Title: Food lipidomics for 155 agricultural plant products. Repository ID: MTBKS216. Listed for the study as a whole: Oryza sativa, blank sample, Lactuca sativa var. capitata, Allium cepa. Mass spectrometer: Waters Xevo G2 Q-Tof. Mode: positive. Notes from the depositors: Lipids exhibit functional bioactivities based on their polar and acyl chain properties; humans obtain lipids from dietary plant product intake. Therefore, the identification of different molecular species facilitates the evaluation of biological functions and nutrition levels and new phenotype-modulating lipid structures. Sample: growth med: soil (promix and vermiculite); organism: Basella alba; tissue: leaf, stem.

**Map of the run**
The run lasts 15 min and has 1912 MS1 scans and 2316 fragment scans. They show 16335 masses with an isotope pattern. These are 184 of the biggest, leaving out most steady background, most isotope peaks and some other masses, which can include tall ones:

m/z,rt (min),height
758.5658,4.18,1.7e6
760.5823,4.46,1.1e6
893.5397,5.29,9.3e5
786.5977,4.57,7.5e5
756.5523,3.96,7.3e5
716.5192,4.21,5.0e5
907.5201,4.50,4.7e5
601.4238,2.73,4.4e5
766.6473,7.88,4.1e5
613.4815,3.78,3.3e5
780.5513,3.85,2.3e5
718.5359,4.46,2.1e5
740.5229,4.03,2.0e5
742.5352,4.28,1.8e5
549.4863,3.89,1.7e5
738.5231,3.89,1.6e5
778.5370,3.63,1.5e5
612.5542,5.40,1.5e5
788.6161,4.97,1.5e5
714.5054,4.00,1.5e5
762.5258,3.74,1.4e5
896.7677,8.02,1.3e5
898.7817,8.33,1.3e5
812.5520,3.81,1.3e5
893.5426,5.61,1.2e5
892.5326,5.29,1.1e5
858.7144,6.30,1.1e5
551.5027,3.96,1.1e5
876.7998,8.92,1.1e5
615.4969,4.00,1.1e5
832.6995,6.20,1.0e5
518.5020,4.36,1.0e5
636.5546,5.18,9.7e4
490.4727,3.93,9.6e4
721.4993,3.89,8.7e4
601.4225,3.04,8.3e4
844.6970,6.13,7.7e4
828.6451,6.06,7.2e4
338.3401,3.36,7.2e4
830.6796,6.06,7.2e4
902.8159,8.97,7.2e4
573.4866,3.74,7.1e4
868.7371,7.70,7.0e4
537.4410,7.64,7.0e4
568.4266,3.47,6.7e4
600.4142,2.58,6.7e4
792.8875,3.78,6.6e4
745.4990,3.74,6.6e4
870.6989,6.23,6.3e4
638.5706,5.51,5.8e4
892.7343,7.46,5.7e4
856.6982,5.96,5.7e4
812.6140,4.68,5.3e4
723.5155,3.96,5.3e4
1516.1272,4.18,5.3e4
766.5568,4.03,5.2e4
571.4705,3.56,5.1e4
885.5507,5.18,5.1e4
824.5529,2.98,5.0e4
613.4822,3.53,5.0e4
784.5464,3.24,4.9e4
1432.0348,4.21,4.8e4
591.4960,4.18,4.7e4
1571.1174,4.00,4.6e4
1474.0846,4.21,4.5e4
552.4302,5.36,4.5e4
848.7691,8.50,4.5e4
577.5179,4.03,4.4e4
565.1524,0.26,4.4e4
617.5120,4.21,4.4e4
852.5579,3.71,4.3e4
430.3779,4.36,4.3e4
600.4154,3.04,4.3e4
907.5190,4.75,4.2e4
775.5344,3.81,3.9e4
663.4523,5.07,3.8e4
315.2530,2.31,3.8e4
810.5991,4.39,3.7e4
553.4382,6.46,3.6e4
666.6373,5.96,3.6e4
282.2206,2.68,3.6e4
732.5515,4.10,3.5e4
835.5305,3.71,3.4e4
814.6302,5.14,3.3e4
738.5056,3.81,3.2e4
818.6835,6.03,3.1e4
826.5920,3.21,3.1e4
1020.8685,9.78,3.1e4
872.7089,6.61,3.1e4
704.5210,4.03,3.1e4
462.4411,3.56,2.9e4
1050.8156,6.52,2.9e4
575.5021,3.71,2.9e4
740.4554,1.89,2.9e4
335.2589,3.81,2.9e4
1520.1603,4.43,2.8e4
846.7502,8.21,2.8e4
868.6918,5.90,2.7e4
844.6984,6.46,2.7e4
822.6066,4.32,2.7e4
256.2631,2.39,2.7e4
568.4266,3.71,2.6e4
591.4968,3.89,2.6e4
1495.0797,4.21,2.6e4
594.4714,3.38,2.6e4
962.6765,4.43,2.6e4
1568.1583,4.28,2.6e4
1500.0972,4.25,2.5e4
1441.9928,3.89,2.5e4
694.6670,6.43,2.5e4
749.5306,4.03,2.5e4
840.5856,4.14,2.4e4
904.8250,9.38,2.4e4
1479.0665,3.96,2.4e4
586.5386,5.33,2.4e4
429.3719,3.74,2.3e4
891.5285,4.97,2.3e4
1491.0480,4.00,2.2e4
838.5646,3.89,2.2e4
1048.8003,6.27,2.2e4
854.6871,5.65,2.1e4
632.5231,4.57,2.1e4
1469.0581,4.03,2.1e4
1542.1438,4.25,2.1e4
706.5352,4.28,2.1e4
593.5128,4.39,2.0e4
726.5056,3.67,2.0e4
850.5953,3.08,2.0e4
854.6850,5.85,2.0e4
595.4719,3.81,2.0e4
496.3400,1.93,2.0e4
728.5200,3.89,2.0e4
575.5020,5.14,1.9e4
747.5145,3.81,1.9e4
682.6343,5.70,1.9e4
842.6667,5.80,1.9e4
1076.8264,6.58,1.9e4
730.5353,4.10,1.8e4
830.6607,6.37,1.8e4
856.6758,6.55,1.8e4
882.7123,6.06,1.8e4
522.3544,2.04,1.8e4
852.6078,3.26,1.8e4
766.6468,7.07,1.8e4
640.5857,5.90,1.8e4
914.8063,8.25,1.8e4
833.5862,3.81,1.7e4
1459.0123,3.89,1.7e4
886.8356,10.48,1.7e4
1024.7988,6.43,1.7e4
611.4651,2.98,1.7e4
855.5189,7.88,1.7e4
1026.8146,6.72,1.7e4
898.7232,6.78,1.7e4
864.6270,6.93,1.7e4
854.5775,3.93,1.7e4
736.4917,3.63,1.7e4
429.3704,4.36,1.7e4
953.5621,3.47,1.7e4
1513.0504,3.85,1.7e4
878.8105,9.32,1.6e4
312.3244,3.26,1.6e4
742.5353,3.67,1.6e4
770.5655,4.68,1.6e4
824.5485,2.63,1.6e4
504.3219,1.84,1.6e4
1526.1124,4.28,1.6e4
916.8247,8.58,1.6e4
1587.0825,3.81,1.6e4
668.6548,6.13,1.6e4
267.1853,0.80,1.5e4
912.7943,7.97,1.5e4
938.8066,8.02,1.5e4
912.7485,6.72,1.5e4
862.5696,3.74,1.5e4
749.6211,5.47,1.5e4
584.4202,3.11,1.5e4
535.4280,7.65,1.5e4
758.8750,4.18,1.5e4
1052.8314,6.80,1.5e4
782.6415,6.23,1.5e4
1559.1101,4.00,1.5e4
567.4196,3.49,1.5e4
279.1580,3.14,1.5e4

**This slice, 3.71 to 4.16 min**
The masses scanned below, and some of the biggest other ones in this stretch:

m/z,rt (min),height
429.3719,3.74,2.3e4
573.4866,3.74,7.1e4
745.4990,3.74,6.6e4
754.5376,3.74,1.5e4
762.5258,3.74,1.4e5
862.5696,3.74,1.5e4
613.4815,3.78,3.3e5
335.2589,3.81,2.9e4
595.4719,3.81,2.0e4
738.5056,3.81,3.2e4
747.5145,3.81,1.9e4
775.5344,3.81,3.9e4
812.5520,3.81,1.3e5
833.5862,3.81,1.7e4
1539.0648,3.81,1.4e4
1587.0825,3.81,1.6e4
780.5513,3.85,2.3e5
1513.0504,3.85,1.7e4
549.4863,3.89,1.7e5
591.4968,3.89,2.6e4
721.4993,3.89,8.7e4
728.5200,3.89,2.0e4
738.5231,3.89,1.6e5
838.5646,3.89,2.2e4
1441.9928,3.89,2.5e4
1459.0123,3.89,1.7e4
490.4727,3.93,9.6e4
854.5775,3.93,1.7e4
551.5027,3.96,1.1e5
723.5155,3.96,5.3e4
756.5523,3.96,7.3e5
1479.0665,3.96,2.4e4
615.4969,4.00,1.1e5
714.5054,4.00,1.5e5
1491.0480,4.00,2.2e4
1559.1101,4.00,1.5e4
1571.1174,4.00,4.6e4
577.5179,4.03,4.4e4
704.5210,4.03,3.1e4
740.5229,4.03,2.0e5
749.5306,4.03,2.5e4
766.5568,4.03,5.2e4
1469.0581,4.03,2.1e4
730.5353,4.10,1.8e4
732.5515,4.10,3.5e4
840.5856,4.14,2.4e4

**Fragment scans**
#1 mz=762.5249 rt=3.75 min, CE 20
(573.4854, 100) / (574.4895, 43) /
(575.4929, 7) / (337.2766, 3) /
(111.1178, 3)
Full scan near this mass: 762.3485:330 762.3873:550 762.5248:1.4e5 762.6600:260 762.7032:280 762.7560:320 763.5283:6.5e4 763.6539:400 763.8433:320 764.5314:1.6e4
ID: phosphatidylglycerol (or its isomer BMP); PG 34:3; C40H73O10P; [M+NH4]+. Sum composition; the individual chains are not resolved.
Annotated peaks: 573.4854 = C37H65O4+

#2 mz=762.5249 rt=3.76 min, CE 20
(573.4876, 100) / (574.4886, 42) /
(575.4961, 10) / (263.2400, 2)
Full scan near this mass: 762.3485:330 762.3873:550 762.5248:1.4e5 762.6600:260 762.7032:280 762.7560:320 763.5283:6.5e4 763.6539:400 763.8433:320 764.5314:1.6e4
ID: Lipid: PG 34:3 (C40H73O10P, [M+NH4]+). Only the total of carbons and double bonds is known.
Annotated peaks: 573.4876 = C37H65O4+

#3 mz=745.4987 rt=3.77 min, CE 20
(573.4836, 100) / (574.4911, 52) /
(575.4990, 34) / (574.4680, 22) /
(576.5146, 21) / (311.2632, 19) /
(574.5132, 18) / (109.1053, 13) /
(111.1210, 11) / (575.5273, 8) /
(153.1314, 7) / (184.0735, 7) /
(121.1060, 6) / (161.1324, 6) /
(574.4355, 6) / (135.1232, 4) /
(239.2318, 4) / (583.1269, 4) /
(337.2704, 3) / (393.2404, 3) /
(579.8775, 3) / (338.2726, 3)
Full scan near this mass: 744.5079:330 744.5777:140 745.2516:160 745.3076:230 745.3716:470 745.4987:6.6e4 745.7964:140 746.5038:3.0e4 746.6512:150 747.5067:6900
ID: Elutes with scan 1, and together they fit one molecule, C40H73O10P, as [M+NH4]+ there and [M+H]+ here. That would make the ion C40H74O10P+.
Annotated peaks: 161.1324 = C12H17+

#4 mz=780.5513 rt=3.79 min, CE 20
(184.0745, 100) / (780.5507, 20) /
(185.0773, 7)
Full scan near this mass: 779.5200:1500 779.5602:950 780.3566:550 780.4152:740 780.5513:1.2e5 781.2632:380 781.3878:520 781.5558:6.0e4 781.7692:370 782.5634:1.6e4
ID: Likely formula C44H78NO8P ([M+H]+, ion C44H79NO8P+). (p = 0.97) Likely class: Glycerophospholipids.

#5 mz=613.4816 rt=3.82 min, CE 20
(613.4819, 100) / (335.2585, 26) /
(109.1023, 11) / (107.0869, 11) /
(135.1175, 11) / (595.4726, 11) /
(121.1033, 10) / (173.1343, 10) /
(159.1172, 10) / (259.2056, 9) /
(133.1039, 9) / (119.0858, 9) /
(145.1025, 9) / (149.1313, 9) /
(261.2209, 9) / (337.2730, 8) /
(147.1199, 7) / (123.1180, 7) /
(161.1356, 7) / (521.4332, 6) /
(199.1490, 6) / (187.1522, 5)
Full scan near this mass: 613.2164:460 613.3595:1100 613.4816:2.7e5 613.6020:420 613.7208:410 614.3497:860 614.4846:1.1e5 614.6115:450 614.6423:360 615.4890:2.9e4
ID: Likely formula C39H64O5 ([M+H]+, ion C39H65O5+). (p = 0.93). Likely class: Glycerolipids.
Annotated peaks: 109.1023 = C8H13+; 119.0858 = C9H11+; 123.1180 = C9H15+; 135.1175 = C10H15+; 149.1313 = C11H17+; 159.1172 = C12H15+; 199.1490 = C15H19+; 259.2056 = C18H27O+; 261.2209 = C18H29O+; 335.2585 = C21H35O3+; 337.2730 = C21H37O3+; 521.4332 = C36H57O2+ loss of C3H8O3; 595.4726 = C39H63O4+ loss of H2O; 613.4819 = C39H65O5+ (precursor)

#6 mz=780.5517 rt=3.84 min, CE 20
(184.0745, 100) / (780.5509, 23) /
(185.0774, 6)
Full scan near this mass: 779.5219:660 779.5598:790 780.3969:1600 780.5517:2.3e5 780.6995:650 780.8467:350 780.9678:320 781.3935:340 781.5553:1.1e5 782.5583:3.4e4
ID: Likely formula C44H78NO8P ([M+H]+, ion C44H79NO8P+). (p = 1.00) Likely class: Glycerophospholipids.

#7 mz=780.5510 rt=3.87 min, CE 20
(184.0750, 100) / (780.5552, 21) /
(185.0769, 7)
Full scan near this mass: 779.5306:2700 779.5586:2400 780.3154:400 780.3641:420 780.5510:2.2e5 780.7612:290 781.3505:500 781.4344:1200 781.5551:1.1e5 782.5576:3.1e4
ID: Likely formula C44H78NO8P ([M+H]+, ion C44H79NO8P+). (p = 0.99). Likely class: Glycerophospholipids.
Annotated peaks: 184.0750 = C12H10NO+; 780.5552 = C44H79NO8P+ (precursor)

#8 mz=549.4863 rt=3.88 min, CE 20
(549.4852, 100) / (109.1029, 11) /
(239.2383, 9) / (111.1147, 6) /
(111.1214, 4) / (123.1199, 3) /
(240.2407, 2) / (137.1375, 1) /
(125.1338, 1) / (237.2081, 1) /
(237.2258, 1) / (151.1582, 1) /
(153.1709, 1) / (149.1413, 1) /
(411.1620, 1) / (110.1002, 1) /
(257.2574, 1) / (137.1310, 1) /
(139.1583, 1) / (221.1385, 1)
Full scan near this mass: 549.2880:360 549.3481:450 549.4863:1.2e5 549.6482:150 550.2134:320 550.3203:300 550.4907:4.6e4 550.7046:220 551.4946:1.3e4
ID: Best ion formula, uncertain: C35H65O4+. A better scan would help confirm this.

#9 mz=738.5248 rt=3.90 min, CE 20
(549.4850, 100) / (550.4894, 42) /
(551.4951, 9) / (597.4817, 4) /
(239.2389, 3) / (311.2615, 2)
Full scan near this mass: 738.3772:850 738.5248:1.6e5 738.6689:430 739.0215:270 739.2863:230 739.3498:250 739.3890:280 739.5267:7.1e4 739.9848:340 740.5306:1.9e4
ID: Lipid: PG 32:1 (C38H73O10P, [M+NH4]+).
Annotated peaks: 549.4850 = C35H65O4+

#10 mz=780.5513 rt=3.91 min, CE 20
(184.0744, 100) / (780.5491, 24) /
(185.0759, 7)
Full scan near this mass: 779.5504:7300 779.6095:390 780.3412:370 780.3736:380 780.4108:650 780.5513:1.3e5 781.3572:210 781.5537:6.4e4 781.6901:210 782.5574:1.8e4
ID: PC 36:5, C44H78NO8P, [M+H]+; phosphatidylcholine by its class-specific fragments.

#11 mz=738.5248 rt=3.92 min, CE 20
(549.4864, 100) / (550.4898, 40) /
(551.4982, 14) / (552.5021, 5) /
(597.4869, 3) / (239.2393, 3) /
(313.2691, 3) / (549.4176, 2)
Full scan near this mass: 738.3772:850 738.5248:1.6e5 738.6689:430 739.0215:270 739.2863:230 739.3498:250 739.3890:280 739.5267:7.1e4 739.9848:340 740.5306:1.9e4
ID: [M+NH4]+ of PG 32:1, C38H73O10P (rule-based lipid annotation).
Annotated peaks: 549.4864 = C35H65O4+

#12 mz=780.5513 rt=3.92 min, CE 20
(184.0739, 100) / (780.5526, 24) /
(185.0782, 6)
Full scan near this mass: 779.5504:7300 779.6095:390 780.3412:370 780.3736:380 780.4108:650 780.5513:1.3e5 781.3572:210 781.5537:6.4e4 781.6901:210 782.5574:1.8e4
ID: Likely formula C44H78NO8P ([M+H]+, ion C44H79NO8P+). (p = 0.99). Likely class: Glycerophospholipids.
Annotated peaks: 184.0739 = C5H15NO4P+; 780.5526 = C44H79NO8P+ (precursor)

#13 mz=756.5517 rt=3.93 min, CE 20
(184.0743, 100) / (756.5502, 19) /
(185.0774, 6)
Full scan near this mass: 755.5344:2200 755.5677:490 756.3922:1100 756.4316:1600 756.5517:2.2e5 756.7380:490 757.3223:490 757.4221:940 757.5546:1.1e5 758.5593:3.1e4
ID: Likely formula C42H78NO8P ([M+H]+, ion C42H79NO8P+). (p = 0.98) Likely class: Glycerophospholipids.

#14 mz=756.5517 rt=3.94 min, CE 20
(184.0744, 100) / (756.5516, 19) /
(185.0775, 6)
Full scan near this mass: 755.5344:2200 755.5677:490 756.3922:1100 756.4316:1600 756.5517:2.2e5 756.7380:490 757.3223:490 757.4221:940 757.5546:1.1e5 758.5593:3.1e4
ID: Likely formula C42H78NO8P ([M+H]+, ion C42H79NO8P+). (p = 0.98) Likely class: Glycerophospholipids.

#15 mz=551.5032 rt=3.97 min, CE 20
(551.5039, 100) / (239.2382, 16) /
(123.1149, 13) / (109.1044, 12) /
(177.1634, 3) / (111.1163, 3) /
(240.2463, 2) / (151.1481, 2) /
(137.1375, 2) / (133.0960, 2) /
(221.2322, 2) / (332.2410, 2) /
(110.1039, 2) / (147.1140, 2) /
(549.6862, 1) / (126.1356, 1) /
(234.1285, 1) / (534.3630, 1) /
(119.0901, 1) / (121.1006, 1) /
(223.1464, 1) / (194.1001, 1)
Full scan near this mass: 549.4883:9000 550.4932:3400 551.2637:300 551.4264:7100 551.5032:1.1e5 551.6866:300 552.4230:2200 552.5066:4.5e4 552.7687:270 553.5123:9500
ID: Best ion formula, uncertain: C35H67O4+.

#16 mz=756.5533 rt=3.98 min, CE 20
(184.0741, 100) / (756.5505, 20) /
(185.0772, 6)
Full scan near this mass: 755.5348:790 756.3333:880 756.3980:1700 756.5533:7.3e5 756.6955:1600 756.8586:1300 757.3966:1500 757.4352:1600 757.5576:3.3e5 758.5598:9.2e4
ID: Likely formula C42H78NO8P ([M+H]+, ion C42H79NO8P+). (p = 0.98). Likely class: Glycerophospholipids.
Annotated peaks: 184.0741 = C5H15NO4P+; 756.5505 = C42H79NO8P+ (precursor)

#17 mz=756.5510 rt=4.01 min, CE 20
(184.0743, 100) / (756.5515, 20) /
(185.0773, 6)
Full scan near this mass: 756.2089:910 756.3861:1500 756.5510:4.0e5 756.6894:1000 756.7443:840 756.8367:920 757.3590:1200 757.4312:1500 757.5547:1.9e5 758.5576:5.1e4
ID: Likely formula C42H78NO8P ([M+H]+, ion C42H79NO8P+). (p = 0.98) Likely class: Glycerophospholipids.

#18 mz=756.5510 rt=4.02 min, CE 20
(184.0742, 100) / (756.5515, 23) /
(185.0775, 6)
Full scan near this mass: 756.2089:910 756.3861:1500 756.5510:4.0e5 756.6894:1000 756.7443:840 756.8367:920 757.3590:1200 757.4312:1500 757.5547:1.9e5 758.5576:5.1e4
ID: Likely formula C42H78NO8P ([M+H]+, ion C42H79NO8P+). (p = 0.98). Likely class: Glycerophospholipids.
Annotated peaks: 184.0742 = C5H15NO4P+; 756.5515 = C42H79NO8P+ (precursor)

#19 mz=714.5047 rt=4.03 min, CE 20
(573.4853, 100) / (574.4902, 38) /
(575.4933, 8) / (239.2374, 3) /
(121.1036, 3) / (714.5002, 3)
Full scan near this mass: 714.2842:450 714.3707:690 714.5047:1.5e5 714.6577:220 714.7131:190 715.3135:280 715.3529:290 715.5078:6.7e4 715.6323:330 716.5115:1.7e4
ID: Fragments are those of a phosphatidylethanolamine. Mass fits PE 34:3, C39H72NO8P, as [M+H]+.
Annotated peaks: 573.4853 = C37H65O4+ loss of C2H8NO4P; 714.5002 = C39H73NO8P+ (precursor)

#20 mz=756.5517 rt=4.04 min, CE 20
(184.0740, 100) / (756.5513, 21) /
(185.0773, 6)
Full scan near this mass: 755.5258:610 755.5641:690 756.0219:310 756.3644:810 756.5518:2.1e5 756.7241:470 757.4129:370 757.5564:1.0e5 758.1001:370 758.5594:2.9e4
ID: Likely formula C42H78NO8P ([M+H]+, ion C42H79NO8P+). (p = 0.98). Likely class: Glycerophospholipids.
Annotated peaks: 184.0740 = C5H15NO4P+; 756.5513 = C42H79NO8P+ (precursor)

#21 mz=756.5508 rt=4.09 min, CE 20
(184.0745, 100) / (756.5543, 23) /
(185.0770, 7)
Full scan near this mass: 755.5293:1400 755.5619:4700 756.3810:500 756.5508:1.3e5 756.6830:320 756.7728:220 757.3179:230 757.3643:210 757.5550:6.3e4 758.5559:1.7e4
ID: Likely formula C42H78NO8P ([M+H]+, ion C42H79NO8P+). (p = 0.98) Likely class: Glycerophospholipids.

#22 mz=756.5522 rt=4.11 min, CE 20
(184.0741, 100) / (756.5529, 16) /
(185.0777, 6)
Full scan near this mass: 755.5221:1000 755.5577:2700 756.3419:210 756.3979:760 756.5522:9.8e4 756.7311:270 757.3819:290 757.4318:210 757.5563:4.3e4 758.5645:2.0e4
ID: Likely formula C42H78NO8P ([M+H]+, ion C42H79NO8P+). (p = 0.98). Likely class: Glycerophospholipids.
Annotated peaks: 184.0741 = C5H15NO4P+; 756.5529 = C42H79NO8P+ (precursor)

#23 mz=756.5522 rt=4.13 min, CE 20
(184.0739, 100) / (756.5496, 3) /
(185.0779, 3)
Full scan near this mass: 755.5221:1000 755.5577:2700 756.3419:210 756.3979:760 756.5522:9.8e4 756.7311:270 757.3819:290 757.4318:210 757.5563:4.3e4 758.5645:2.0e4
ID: Likely formula C42H78NO8P ([M+H]+, ion C42H79NO8P+). (p = 0.98). Likely class: Glycerophospholipids.
Annotated peaks: 184.0739 = C5H15NO4P+; 756.5496 = C42H79NO8P+ (precursor)

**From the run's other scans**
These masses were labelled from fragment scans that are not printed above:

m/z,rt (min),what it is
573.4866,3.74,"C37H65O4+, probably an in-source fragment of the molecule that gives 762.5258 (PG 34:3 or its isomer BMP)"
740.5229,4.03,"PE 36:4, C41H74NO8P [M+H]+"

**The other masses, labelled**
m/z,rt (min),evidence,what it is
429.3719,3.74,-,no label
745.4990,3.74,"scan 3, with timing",probably [M+H]+ of the molecule that gives 762.5258 (PG 34:3 or its isomer BMP)
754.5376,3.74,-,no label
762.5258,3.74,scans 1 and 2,"PG 34:3 or its isomer BMP, C40H73O10P [M+NH4]+"
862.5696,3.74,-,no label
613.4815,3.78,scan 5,probably C39H64O5 [M+H]+
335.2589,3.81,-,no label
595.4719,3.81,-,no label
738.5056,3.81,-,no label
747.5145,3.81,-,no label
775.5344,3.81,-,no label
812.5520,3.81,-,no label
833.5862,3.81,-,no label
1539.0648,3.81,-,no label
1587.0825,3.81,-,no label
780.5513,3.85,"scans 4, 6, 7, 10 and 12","PC 36:5, C44H78NO8P [M+H]+"
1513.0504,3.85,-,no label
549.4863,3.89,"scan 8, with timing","C35H65O4+, probably an in-source fragment of the molecule that gives 738.5231 (PG 32:1 or its isomer BMP)"
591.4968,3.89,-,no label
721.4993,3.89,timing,probably [M+H]+ of the molecule that gives 738.5231 (PG 32:1 or its isomer BMP)
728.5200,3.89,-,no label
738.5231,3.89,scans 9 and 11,"PG 32:1 or its isomer BMP, C38H73O10P [M+NH4]+"
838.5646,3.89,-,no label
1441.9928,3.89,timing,probably [2M+H]+ of the molecule that gives 738.5231 (PG 32:1 or its isomer BMP)
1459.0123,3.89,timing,probably [2M+NH4]+ of the molecule that gives 738.5231 (PG 32:1 or its isomer BMP)
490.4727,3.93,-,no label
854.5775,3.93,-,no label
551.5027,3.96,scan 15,tentatively C35H67O4+
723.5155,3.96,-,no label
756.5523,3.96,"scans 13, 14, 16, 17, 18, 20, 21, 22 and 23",probably C42H78NO8P [M+H]+
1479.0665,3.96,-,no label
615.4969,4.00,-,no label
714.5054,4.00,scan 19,"PE 34:3, C39H72NO8P [M+H]+"
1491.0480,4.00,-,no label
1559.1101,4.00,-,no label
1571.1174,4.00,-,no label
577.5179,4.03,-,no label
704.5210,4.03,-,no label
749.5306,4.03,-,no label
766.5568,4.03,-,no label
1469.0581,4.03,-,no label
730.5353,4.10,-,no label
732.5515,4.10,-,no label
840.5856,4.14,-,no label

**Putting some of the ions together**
- At 3.74 min, 3 masses probably come from one molecule, PG 34:3 or its isomer BMP (C40H73O10P): 762.5258 [M+NH4]+, 745.4990 [M+H]+ and 573.4866 fragment.
- At 3.89 min, 5 masses probably come from one molecule, PG 32:1 or its isomer BMP (C38H73O10P): 738.5231 [M+NH4]+, 721.4993 [M+H]+, 1441.9928 [2M+H]+, 1459.0123 [2M+NH4]+ and 549.4863 fragment.